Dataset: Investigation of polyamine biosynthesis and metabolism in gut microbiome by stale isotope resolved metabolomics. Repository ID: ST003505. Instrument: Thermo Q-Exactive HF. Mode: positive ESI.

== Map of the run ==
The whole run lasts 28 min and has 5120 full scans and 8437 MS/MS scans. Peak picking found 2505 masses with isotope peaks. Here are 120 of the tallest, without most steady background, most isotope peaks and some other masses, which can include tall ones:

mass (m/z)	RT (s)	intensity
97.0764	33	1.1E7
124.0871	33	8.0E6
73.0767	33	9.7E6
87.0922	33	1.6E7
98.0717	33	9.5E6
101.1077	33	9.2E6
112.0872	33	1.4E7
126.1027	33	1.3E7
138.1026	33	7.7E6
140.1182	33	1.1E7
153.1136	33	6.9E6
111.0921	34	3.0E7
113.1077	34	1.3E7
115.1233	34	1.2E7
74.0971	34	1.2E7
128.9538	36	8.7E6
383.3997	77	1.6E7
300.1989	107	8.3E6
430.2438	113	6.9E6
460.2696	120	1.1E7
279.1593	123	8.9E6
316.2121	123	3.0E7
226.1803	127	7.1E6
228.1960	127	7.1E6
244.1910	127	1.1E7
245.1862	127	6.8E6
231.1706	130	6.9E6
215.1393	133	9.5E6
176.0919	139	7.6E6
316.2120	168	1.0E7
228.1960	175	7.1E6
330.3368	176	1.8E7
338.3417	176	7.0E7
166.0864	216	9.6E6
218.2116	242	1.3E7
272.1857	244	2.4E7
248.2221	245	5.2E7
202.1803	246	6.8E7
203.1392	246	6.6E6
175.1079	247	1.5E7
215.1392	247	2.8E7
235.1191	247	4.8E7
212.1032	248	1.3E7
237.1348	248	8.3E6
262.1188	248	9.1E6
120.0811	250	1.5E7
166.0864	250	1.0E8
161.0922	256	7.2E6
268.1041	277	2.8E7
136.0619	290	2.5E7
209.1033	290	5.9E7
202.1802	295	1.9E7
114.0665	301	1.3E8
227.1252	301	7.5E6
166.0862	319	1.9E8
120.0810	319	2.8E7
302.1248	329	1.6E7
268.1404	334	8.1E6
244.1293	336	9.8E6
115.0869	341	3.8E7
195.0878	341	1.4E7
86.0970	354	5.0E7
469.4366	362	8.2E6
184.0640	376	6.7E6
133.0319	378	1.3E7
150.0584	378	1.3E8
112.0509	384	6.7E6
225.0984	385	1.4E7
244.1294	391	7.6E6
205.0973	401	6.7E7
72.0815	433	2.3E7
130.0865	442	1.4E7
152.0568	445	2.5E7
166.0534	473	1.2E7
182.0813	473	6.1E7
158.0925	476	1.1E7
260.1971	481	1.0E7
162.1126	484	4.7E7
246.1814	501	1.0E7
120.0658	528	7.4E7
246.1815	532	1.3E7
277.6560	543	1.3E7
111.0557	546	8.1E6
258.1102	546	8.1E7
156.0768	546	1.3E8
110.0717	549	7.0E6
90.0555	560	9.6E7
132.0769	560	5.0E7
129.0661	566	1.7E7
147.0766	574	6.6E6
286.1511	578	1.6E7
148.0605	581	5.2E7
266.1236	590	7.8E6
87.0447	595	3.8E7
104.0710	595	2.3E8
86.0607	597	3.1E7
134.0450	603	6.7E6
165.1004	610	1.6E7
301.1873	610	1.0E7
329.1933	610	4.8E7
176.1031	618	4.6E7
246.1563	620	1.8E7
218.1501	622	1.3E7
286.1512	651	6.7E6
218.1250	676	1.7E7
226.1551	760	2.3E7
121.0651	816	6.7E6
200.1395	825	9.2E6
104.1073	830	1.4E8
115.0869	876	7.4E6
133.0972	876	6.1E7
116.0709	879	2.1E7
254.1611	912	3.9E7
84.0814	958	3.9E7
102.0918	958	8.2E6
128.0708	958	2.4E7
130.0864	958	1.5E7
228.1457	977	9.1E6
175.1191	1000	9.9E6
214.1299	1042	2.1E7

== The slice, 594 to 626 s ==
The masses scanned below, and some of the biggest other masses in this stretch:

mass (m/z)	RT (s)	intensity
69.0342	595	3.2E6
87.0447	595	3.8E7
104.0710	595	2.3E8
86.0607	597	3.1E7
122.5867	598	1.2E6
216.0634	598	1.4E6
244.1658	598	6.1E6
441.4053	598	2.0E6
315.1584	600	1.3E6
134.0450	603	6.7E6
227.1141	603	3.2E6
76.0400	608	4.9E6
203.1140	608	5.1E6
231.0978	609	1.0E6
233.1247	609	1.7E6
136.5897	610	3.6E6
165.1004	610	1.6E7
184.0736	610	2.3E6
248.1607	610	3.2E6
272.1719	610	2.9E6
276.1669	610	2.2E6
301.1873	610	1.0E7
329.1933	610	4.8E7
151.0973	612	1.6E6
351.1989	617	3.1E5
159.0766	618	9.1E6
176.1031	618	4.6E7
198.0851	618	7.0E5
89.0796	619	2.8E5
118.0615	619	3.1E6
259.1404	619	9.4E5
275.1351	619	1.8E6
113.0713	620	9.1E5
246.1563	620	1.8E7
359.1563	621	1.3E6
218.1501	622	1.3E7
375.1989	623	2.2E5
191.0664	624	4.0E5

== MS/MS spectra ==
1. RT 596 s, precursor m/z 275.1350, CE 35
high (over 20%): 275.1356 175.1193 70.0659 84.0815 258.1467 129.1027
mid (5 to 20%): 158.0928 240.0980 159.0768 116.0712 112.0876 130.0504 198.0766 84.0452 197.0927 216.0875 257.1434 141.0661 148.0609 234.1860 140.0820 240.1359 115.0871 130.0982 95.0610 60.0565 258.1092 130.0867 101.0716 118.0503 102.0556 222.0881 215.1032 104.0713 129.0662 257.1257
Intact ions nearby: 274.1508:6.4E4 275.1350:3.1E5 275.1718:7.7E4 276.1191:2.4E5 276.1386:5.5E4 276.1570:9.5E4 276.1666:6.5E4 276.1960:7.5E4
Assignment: [M+H]+ of C10H18N4O5; probably 5-carbamimidamido-2-(3-carboxypropanoylamino)pentanoic acid, NC(N)=NCCCC(NC(=O)CCC(=O)O)C(=O)O or a near isomer. Confidence 0.77. Likely class: Carboxylic acids and derivatives.
Candidates for C10H18N4O5 [M+H]+, with the chance of each:
- 5-carbamimidamido-2-(3-carboxypropanoylamino)pentanoic acid, NC(N)=NCCCC(NC(=O)CCC(=O)O)C(=O)O: 0.10
- not listed: 0.90
Annotated peaks:
- 70.0659: C4H8N+
- 84.0452: C4H6NO+ loss of C6H13N3O4
- 84.0815: C5H10N+ loss of C5H9N3O5
- 95.0610: C5H7N2+ loss of C5H12N2O5
- 101.0716: C4H9N2O+ loss of C6H10N2O4
- 102.0556: C4H8NO2+ loss of C6H11N3O3
- 104.0713: C4H10NO2+ loss of C6H9N3O3
- 112.0876: C5H10N3+ loss of C5H9NO5
- 115.0871: C5H11N2O+ loss of C5H8N2O4
- 116.0712: C5H10NO2+ loss of C5H9N3O3
- 118.0503: C4H8NO3+ loss of C6H11N3O2
- 129.0662: C5H9N2O2+ loss of C5H10N2O3
- 129.1027: C6H13N2O+ loss of C4H6N2O4
- 130.0504: C5H8NO3+ loss of C5H11N3O2
- 130.0867: C6H12NO2+ loss of C4H7N3O3
- 130.0982: C5H12N3O+ loss of C5H7NO4
- 140.0820: C6H10N3O+ loss of C4H9NO4
- 141.0661: C6H9N2O2+ loss of C4H10N2O3
- 148.0609: C5H10NO4+ loss of C5H9N3O
- 158.0928: C6H12N3O2+ loss of C4H7NO3
- 159.0768: C6H11N2O3+ loss of C4H8N2O2
- 175.1193: C6H15N4O2+ loss of C4H4O3
- 197.0927: C9H13N2O3+ loss of CH6N2O2
- 198.0766: C9H12NO4+ loss of CH7N3O
- 215.1032: C9H15N2O4+ loss of CH4N2O
- 216.0875: C9H14NO5+ loss of CH5N3
- 222.0881: C10H12N3O3+ loss of 2 H2O + NH3
- 240.0980: C10H14N3O4+ loss of H2O + NH3
- 257.1257: C10H17N4O4+ loss of H2O
- 258.1092: C10H16N3O5+ loss of NH3
- 275.1356: C10H19N4O5+ (precursor)

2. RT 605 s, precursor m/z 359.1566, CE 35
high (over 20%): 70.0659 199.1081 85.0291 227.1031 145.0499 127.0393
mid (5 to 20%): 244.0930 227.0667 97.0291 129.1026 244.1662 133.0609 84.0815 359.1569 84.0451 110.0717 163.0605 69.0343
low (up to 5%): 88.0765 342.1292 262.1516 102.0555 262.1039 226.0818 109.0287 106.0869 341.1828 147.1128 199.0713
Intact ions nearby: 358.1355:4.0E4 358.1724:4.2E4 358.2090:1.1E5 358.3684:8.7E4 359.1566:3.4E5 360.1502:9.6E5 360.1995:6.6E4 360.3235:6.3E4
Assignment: [M+H]+ of C14H22N4O7; probably Pro-Glu-Asn, NC(=O)CC(NC(=O)C(CCC(=O)O)NC(=O)C1CCCN1)C(=O)O or a near isomer. Confidence 0.71. Likely class: Peptidomimetics.
Annotated peaks:
- 69.0343: C4H5O+
- 70.0659: C4H8N+
- 84.0451: C4H6NO+
- 84.0815: C5H10N+
- 85.0291: C4H5O2+
- 88.0765: C4H10NO+
- 97.0291: C5H5O2+
- 102.0555: C4H8NO2+
- 110.0717: C5H8N3+
- 127.0393: C6H7O3+
- 129.1026: C6H13N2O+
- 133.0609: C4H9N2O3+
- 145.0499: C6H9O4+
- 163.0605: C6H11O5+ loss of C8H12N4O2
- 199.1081: C9H15N2O3+ loss of C5H8N2O4
- 227.0667: C9H11N2O5+ loss of C5H12N2O2
- 227.1031: C10H15N2O4+ loss of C4H8N2O3
- 244.0930: C9H14N3O5+ loss of C5H9NO2
- 244.1662: C11H22N3O3+ loss of C3HNO4
- 262.1039: C9H16N3O6+ loss of C5H7NO
- 359.1569: C14H23N4O7+ (precursor)

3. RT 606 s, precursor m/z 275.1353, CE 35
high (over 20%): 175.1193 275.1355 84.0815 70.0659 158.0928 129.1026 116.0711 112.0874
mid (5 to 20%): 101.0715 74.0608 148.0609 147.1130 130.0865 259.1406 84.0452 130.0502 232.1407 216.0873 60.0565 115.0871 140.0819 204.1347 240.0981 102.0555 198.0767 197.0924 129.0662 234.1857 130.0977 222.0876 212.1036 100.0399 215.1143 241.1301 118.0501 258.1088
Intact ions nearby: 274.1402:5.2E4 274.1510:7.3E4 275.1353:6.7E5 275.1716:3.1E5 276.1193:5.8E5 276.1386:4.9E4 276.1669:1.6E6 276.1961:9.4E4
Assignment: [M+H]+ of C10H18N4O5; probably 5-carbamimidamido-2-(3-carboxypropanoylamino)pentanoic acid, NC(N)=NCCCC(NC(=O)CCC(=O)O)C(=O)O or a near isomer. Confidence 0.78. Likely class: Carboxylic acids and derivatives.
Candidates for C10H18N4O5 [M+H]+, with the chance of each:
- 5-carbamimidamido-2-(3-carboxypropanoylamino)pentanoic acid, NC(N)=NCCCC(NC(=O)CCC(=O)O)C(=O)O: 0.10
- not listed: 0.90
Annotated peaks:
- 70.0659: C4H8N+
- 74.0608: C3H8NO+
- 84.0452: C4H6NO+ loss of C6H13N3O4
- 84.0815: C5H10N+ loss of C5H9N3O5
- 100.0399: C4H6NO2+ loss of C6H13N3O3
- 101.0715: C4H9N2O+ loss of C6H10N2O4
- 102.0555: C4H8NO2+ loss of C6H11N3O3
- 112.0874: C5H10N3+ loss of C5H9NO5
- 115.0871: C5H11N2O+ loss of C5H8N2O4
- 116.0711: C5H10NO2+ loss of C5H9N3O3
- 118.0501: C4H8NO3+ loss of C6H11N3O2
- 129.0662: C5H9N2O2+ loss of C5H10N2O3
- 129.1026: C6H13N2O+ loss of C4H6N2O4
- 130.0502: C5H8NO3+ loss of C5H11N3O2
- 130.0865: C6H12NO2+ loss of C4H7N3O3
- 130.0977: C5H12N3O+ loss of C5H7NO4
- 140.0819: C6H10N3O+ loss of C4H9NO4
- 147.1130: C6H15N2O2+ loss of C4H4N2O3
- 148.0609: C5H10NO4+ loss of C5H9N3O
- 158.0928: C6H12N3O2+ loss of C4H7NO3
- 175.1193: C6H15N4O2+ loss of C4H4O3
- 197.0924: C9H13N2O3+ loss of CH6N2O2
- 198.0767: C9H12NO4+ loss of CH7N3O
- 204.1347: C8H18N3O3+ loss of C2HNO2
- 212.1036: C9H14N3O3+ loss of CH5NO2
- 215.1143: C8H15N4O3+ loss of C2H4O2
- 216.0873: C9H14NO5+ loss of CH5N3
- 222.0876: C10H12N3O3+ loss of 2 H2O + NH3
- 240.0981: C10H14N3O4+ loss of H2O + NH3
- 258.1088: C10H16N3O5+ loss of NH3
- 275.1355: C10H19N4O5+ (precursor)

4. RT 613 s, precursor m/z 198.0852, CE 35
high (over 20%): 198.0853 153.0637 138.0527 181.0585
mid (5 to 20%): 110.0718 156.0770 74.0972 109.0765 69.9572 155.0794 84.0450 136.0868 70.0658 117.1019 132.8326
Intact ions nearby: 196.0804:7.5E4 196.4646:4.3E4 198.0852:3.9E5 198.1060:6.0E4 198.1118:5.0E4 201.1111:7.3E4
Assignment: [M+Na]+ of C6H13N3O3, probably Citrulline, NC(=O)NCCCC(N)C(=O)O. Confidence 0.84. Likely class: Carboxylic acids and derivatives.
Candidates for C6H13N3O3 [M+Na]+, with the chance of each:
- Citrulline, NC(=O)NCCCC(N)C(=O)O: 0.84
- not listed: 0.16
Annotated peaks:
- 70.0658: C4H8N+ loss of C2H5N2NaO3
- 74.0972: C4H12N+ loss of C2HN2NaO3
- 84.0450: C4H6NO+ loss of C2H7N2NaO2
- 109.0765: C6H9N2+
- 110.0718: C5H8N3+
- 117.1019: C5H13N2O+ loss of CNNaO2
- 138.0527: C5H9NNaO2+ loss of CH4N2O
- 153.0637: C5H10N2NaO2+ loss of CH3NO
- 155.0794: C5H12N2NaO2+ loss of HNCO
- 156.0770: C6H10N3O2+
- 181.0585: C6H10N2NaO3+ loss of NH3
- 198.0853: C6H13N3NaO3+ (precursor)

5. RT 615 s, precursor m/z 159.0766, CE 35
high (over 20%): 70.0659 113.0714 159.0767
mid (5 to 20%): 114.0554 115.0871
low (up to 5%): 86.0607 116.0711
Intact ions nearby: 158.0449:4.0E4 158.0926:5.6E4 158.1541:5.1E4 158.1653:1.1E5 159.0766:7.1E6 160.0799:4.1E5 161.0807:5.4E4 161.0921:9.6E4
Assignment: Ion formula C6H11N2O3+; adduct and structure open. Confidence 1.00. Likely class: Carboxylic acids and derivatives.
Annotated peaks:
- 70.0659: C4H8N+ loss of C2H3NO3
- 86.0607: C4H8NO+ loss of C2H3NO2
- 113.0714: C5H9N2O+ loss of CH2O2
- 114.0554: C5H8NO2+ loss of CH3NO
- 115.0871: C5H11N2O+ loss of CO2
- 116.0711: C5H10NO2+ loss of HNCO
- 159.0767: C6H11N2O3+ (precursor)

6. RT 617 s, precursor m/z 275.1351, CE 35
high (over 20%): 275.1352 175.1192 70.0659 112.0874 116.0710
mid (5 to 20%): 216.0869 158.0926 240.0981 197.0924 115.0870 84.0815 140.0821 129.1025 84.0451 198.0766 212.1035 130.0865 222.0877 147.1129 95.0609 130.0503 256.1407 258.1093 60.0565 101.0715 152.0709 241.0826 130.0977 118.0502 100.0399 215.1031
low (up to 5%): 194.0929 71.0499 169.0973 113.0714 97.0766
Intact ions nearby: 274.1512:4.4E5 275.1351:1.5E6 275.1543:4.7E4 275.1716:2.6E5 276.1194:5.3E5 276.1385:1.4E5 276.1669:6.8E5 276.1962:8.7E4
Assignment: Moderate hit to 5-carbamimidamido-2-(3-carboxypropanoylamino)pentanoic acid, N=C(N)NCCCC(NC(=O)CCC(=O)O)C(=O)O; C10H18N4O5 as [M+H]+. The formula is firmer than the structure. Class: Carboxylic acids and derivatives.
Annotated peaks:
- 70.0659: C4H8N+
- 95.0609: C5H7N2+ loss of C5H12N2O5
- 112.0874: C5H10N3+ loss of C5H9NO5
- 116.0710: C5H10NO2+ loss of C5H9N3O3
- 140.0821: C6H10N3O+ loss of C4H9NO4
- 158.0926: C6H12N3O2+ loss of C4H7NO3
- 175.1192: C6H15N4O2+ loss of C4H4O3
- 197.0924: C9H13N2O3+ loss of CH6N2O2
- 198.0766: C9H12NO4+ loss of CH7N3O
- 212.1035: C9H14N3O3+ loss of CH5NO2
- 215.1031: C9H15N2O4+ loss of CH4N2O
- 216.0869: C9H14NO5+ loss of CH5N3
- 222.0877: C10H12N3O3+ loss of 2 H2O + NH3
- 240.0981: C10H14N3O4+ loss of H2O + NH3
- 258.1093: C10H16N3O5+ loss of NH3
- 275.1352: C10H19N4O5+ (precursor)

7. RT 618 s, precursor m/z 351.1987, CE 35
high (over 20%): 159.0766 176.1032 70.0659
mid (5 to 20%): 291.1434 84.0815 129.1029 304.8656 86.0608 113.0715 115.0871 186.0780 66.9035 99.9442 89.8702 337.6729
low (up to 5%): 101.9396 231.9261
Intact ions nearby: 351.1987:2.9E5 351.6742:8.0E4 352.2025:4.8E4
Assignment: Appears at about the same time as scan 4, and the two masses fit one molecule, C6H13N3O3, as [M+Na]+ there and [2M+H]+ here. That would make the ion C12H27N6O6+.
Annotated peaks:
- 70.0659: C4H8N+
- 84.0815: C5H10N+
- 86.0608: C4H8NO+
- 113.0715: C5H9N2O+
- 115.0871: C5H11N2O+
- 129.1029: C6H13N2O+
- 159.0766: C6H11N2O3+ loss of C6H16N4O3
- 176.1032: C6H14N3O3+ loss of C6H13N3O3
- 186.0780: C9H8N5+

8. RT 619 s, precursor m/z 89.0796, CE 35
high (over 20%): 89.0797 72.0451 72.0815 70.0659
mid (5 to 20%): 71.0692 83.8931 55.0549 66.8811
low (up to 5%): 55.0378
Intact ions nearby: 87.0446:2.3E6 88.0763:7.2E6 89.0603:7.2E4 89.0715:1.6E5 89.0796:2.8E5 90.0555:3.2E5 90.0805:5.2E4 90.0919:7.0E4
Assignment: No formula scored well. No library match.

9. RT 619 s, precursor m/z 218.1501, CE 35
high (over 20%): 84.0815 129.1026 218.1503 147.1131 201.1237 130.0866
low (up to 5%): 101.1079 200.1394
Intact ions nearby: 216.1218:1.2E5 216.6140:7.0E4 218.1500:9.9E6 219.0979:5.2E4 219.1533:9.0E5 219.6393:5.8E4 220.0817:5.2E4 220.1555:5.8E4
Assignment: Ion formula C9H20N3O3+; adduct and structure open. Confidence 1.00. Likely class: Carboxylic acids and derivatives.
Annotated peaks:
- 84.0815: C5H10N+ loss of C4H10N2O3
- 101.1079: C5H13N2+ loss of C4H7NO3
- 129.1026: C6H13N2O+ loss of C3H7NO2
- 130.0866: C6H12NO2+ loss of C3H8N2O
- 147.1131: C6H15N2O2+ loss of C3H5NO
- 201.1237: C9H17N2O3+ loss of NH3
- 218.1503: C9H20N3O3+ (precursor)

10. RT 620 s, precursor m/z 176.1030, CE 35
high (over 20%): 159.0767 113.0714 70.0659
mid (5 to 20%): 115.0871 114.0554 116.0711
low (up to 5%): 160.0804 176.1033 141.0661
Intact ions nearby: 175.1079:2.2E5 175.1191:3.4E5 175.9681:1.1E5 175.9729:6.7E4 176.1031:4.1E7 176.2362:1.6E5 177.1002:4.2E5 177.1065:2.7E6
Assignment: Comes out with scan 4, and together they fit one molecule, C6H13N3O3, as [M+Na]+ there and [M+H]+ here. C6H13N3O3, seen as [M+H]+. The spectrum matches Citrulline, NC(=O)NCCCC(N)C(=O)O (MSI level 2). A positional isomer or stereoisomer could give the same spectrum. Compound class: Organic acids and derivatives / Carboxylic acids and derivatives.
Annotated peaks:
- 70.0659: C4H8N+ loss of C2H6N2O3
- 113.0714: C5H9N2O+ loss of CH5NO2
- 114.0554: C5H8NO2+ loss of CH6N2O
- 115.0871: C5H11N2O+ loss of CH3NO2
- 116.0711: C5H10NO2+ (*CCCC(N)C(=O)O)
- 141.0661: C6H9N2O2+ loss of H2O + NH3
- 159.0767: C6H11N2O3+ loss of NH3
- 176.1033: C6H14N3O3+ (precursor)

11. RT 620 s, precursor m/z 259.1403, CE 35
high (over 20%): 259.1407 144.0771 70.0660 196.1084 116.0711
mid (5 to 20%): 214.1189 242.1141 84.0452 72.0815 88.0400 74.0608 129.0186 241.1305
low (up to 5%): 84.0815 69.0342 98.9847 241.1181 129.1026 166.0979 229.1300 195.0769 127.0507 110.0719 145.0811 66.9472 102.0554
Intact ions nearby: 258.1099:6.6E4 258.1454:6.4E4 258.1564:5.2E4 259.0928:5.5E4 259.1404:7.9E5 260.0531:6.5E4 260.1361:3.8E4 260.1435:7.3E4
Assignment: Ion formula C10H19N4O4+; adduct and structure open. Confidence 1.00. Likely class: Carboxylic acids and derivatives.
Annotated peaks:
- 69.0342: C4H5O+ loss of C6H14N4O3
- 70.0660: C4H8N+ loss of C6H11N3O4
- 72.0815: C4H10N+ loss of C6H9N3O4
- 74.0608: C3H8NO+ loss of C7H11N3O3
- 84.0452: C4H6NO+ loss of C6H13N3O3
- 84.0815: C5H10N+ loss of C5H9N3O4
- 88.0400: C3H6NO2+ loss of C7H13N3O2
- 116.0711: C5H10NO2+ loss of C5H9N3O2
- 129.0186: C5H5O4+ loss of C5H14N4
- 129.1026: C6H13N2O+ loss of C4H6N2O3
- 144.0771: C5H10N3O2+ loss of C5H9NO2
- 166.0979: C8H12N3O+ loss of C2H7NO3
- 196.1084: C9H14N3O2+ loss of CH5NO2
- 214.1189: C9H16N3O3+ loss of CH3NO
- 229.1300: C9H17N4O3+ loss of CH2O
- 241.1305: C10H17N4O3+ loss of H2O
- 242.1141: C10H16N3O4+ loss of NH3
- 259.1407: C10H19N4O4+ (precursor)

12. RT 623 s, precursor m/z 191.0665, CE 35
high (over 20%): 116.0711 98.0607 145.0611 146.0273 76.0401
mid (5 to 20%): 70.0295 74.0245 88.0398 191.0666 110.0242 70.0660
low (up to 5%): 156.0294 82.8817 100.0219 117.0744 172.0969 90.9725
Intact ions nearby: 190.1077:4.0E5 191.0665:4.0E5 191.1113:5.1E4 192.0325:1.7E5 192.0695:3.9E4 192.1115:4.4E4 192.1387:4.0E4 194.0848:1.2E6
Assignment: Ion C6H11N2O5+, likely [M+H]+ of C6H10N2O5; structure open. Confidence 0.98.
Candidates for C6H10N2O5 [M+H]+, with the chance of each:
- NC(CC(=O)O)C(=O)NCC(=O)O: 0.08
- H-ASP(GLY-OH)-OH, NC(CC(=O)NCC(=O)O)C(=O)O: 0.05
- not listed: 0.87
Annotated peaks:
- 70.0295: C3H4NO+ loss of C3H7NO4
- 70.0660: C4H8N+ loss of C2H3NO5
- 74.0245: C2H4NO2+ loss of C4H7NO3
- 76.0401: C2H6NO2+ loss of C4H5NO3
- 88.0398: C3H6NO2+ loss of C3H5NO3
- 98.0607: C5H8NO+ loss of CH3NO4
- 110.0242: C5H4NO2+
- 116.0711: C5H10NO2+ loss of CHNO3
- 145.0611: C5H9N2O3+ loss of CH2O2
- 156.0294: C6H6NO4+ loss of H2O + NH3
- 191.0666: C6H11N2O5+ (precursor)

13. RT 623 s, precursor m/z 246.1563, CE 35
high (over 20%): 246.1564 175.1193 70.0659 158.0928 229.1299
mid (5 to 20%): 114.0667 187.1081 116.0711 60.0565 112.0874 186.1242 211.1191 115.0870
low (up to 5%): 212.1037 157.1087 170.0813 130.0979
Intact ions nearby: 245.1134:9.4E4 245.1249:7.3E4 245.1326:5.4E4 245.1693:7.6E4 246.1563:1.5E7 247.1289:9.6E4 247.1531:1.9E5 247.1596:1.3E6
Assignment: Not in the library, but it fragments like 2-(2-amino-5-carbamimidamidopentanamido)-3-methylpentanoic acid (CCC(C)C(NC(=O)C(N)CCCN=C(N)N)C(=O)O) offset by -42.0470 = -C3H6. Formula C9H19N5O3, [M+H]+. The link is tentative.
Annotated peaks:
- 70.0659: C4H8N+ loss of C5H12N4O3
- 112.0874: C5H10N3+ loss of C4H10N2O3
- 114.0667: C4H8N3O+ loss of C5H12N2O2
- 115.0870: C5H11N2O+ loss of C4H9N3O2
- 116.0711: C5H10NO2+ loss of C4H10N4O
- 130.0979: C5H12N3O+ loss of C4H8N2O2
- 157.1087: C6H13N4O+ loss of C3H7NO2
- 158.0928: C6H12N3O2+ loss of C3H8N2O
- 175.1193: C6H15N4O2+ loss of C3H5NO
- 186.1242: C8H16N3O2+ loss of CH4N2O
- 187.1081: C8H15N2O3+ loss of CH5N3
- 211.1191: C9H15N4O2+ loss of H2O + NH3
- 229.1299: C9H17N4O3+ loss of NH3
- 246.1564: C9H20N5O3+ (precursor)

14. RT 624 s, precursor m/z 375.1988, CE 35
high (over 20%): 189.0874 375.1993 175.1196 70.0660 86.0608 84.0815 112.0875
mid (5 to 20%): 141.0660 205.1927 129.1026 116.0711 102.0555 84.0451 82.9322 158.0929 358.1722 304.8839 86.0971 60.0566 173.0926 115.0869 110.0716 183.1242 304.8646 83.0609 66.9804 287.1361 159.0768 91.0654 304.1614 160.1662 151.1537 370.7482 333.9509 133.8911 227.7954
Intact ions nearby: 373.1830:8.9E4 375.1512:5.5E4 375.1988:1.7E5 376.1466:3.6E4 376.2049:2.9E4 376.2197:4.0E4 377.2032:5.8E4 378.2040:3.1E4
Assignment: Ion formula probably C14H27N6O6+. Confidence 0.81.
Annotated peaks:
- 70.0660: C4H8N+
- 83.0609: C4H7N2+
- 84.0451: C4H6NO+
- 84.0815: C5H10N+
- 86.0608: C4H8NO+
- 86.0971: C5H12N+
- 102.0555: C4H8NO2+
- 110.0716: C5H8N3+
- 112.0875: C5H10N3+
- 115.0869: C5H11N2O+
- 116.0711: C5H10NO2+
- 129.1026: C6H13N2O+
- 141.0660: C6H9N2O2+
- 158.0929: C6H12N3O2+
- 159.0768: C6H11N2O3+
- 173.0926: C7H13N2O3+
- 175.1196: C6H15N4O2+
- 183.1242: C8H15N4O+ loss of C6H12N2O5
- 189.0874: C7H13N2O4+ loss of C7H14N4O2
- 205.1927: C10H25N2O2+ loss of C4H2N4O4
- 287.1361: C11H19N4O5+ loss of C3H8N2O
- 375.1993: C14H27N6O6+ (precursor)

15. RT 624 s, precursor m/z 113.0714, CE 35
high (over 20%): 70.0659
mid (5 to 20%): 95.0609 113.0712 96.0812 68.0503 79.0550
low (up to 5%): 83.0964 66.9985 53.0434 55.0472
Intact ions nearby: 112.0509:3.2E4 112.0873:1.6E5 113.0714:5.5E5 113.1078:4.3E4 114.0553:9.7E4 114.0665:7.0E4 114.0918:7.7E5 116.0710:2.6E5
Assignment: Appears at about the same time as scan 5, which has this ion among its fragments, so it may be a piece broken off in the ion source. Going by this scan only: Ion C5H9N2O+, likely [M+H]+ of C5H8N2O; structure open. Confidence 0.75.
Annotated peaks:
- 68.0503: C4H6N+ loss of CH3NO
- 70.0659: C4H8N+ loss of HNCO
- 95.0609: C5H7N2+ loss of H2O
- 113.0712: C5H9N2O+ (precursor)

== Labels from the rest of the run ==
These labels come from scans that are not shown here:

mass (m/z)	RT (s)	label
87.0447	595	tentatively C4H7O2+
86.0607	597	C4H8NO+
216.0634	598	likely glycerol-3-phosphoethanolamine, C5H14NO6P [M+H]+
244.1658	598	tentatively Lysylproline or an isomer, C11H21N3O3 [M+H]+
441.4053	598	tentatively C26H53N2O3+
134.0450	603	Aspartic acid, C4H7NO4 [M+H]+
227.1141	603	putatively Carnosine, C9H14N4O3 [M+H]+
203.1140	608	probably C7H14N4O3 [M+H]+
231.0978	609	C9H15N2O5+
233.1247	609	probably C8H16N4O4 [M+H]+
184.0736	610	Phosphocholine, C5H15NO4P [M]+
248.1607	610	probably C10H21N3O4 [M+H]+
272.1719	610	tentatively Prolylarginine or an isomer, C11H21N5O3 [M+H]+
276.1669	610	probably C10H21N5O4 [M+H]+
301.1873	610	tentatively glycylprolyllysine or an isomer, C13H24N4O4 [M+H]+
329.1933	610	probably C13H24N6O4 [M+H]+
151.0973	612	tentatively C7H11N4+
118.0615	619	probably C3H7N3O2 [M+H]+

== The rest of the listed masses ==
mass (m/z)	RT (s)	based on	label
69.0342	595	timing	probably [M+H-H2O]+ of the molecule that gives 87.0447 (tentatively C4H6O2)
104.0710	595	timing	probably [M+NH4]+ of the molecule that gives 87.0447 (tentatively C4H6O2)
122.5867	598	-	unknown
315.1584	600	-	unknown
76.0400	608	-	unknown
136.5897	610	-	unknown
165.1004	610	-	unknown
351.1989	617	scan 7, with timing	probably [2M+H]+ of the molecule that gives 176.1031 (putatively Citrulline)
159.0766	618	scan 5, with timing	probably [M+H-NH3]+ of the molecule that gives 176.1031 (putatively Citrulline)
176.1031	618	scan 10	putatively Citrulline, C6H13N3O3 [M+H]+
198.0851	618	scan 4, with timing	probably [M+Na]+ of the molecule that gives 176.1031 (putatively Citrulline)
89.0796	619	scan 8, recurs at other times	unknown (perhaps background, or a peak's tail)
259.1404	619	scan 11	C10H19N4O4+
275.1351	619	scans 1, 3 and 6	likely 5-carbamimidamido-2-(3-carboxypropanoylamino)pentanoic acid or an isomer, C10H18N4O5 [M+H]+
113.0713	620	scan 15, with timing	C5H9N2O+, probably an in-source fragment of the molecule that gives 176.1031 (putatively Citrulline)
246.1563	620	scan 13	probably C9H19N5O3 [M+H]+
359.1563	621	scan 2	likely Pro-Glu-Asn or an isomer, C14H22N4O7 [M+H]+
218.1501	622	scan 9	C9H20N3O3+
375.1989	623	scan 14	tentatively C14H27N6O6+
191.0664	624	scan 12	probably C6H10N2O5 [M+H]+

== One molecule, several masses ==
- At 595 s, 3 masses probably come from one molecule, C4H6O2: 87.0447 [M+H]+, 104.0710 [M+NH4]+ and 69.0342 [M+H-H2O]+.
- At 618 s, 5 masses probably come from one molecule, putatively Citrulline (C6H13N3O3): 176.1031 [M+H]+, 198.0851 [M+Na]+, 351.1989 [2M+H]+, 159.0766 [M+H-NH3]+ and 113.0713 fragment.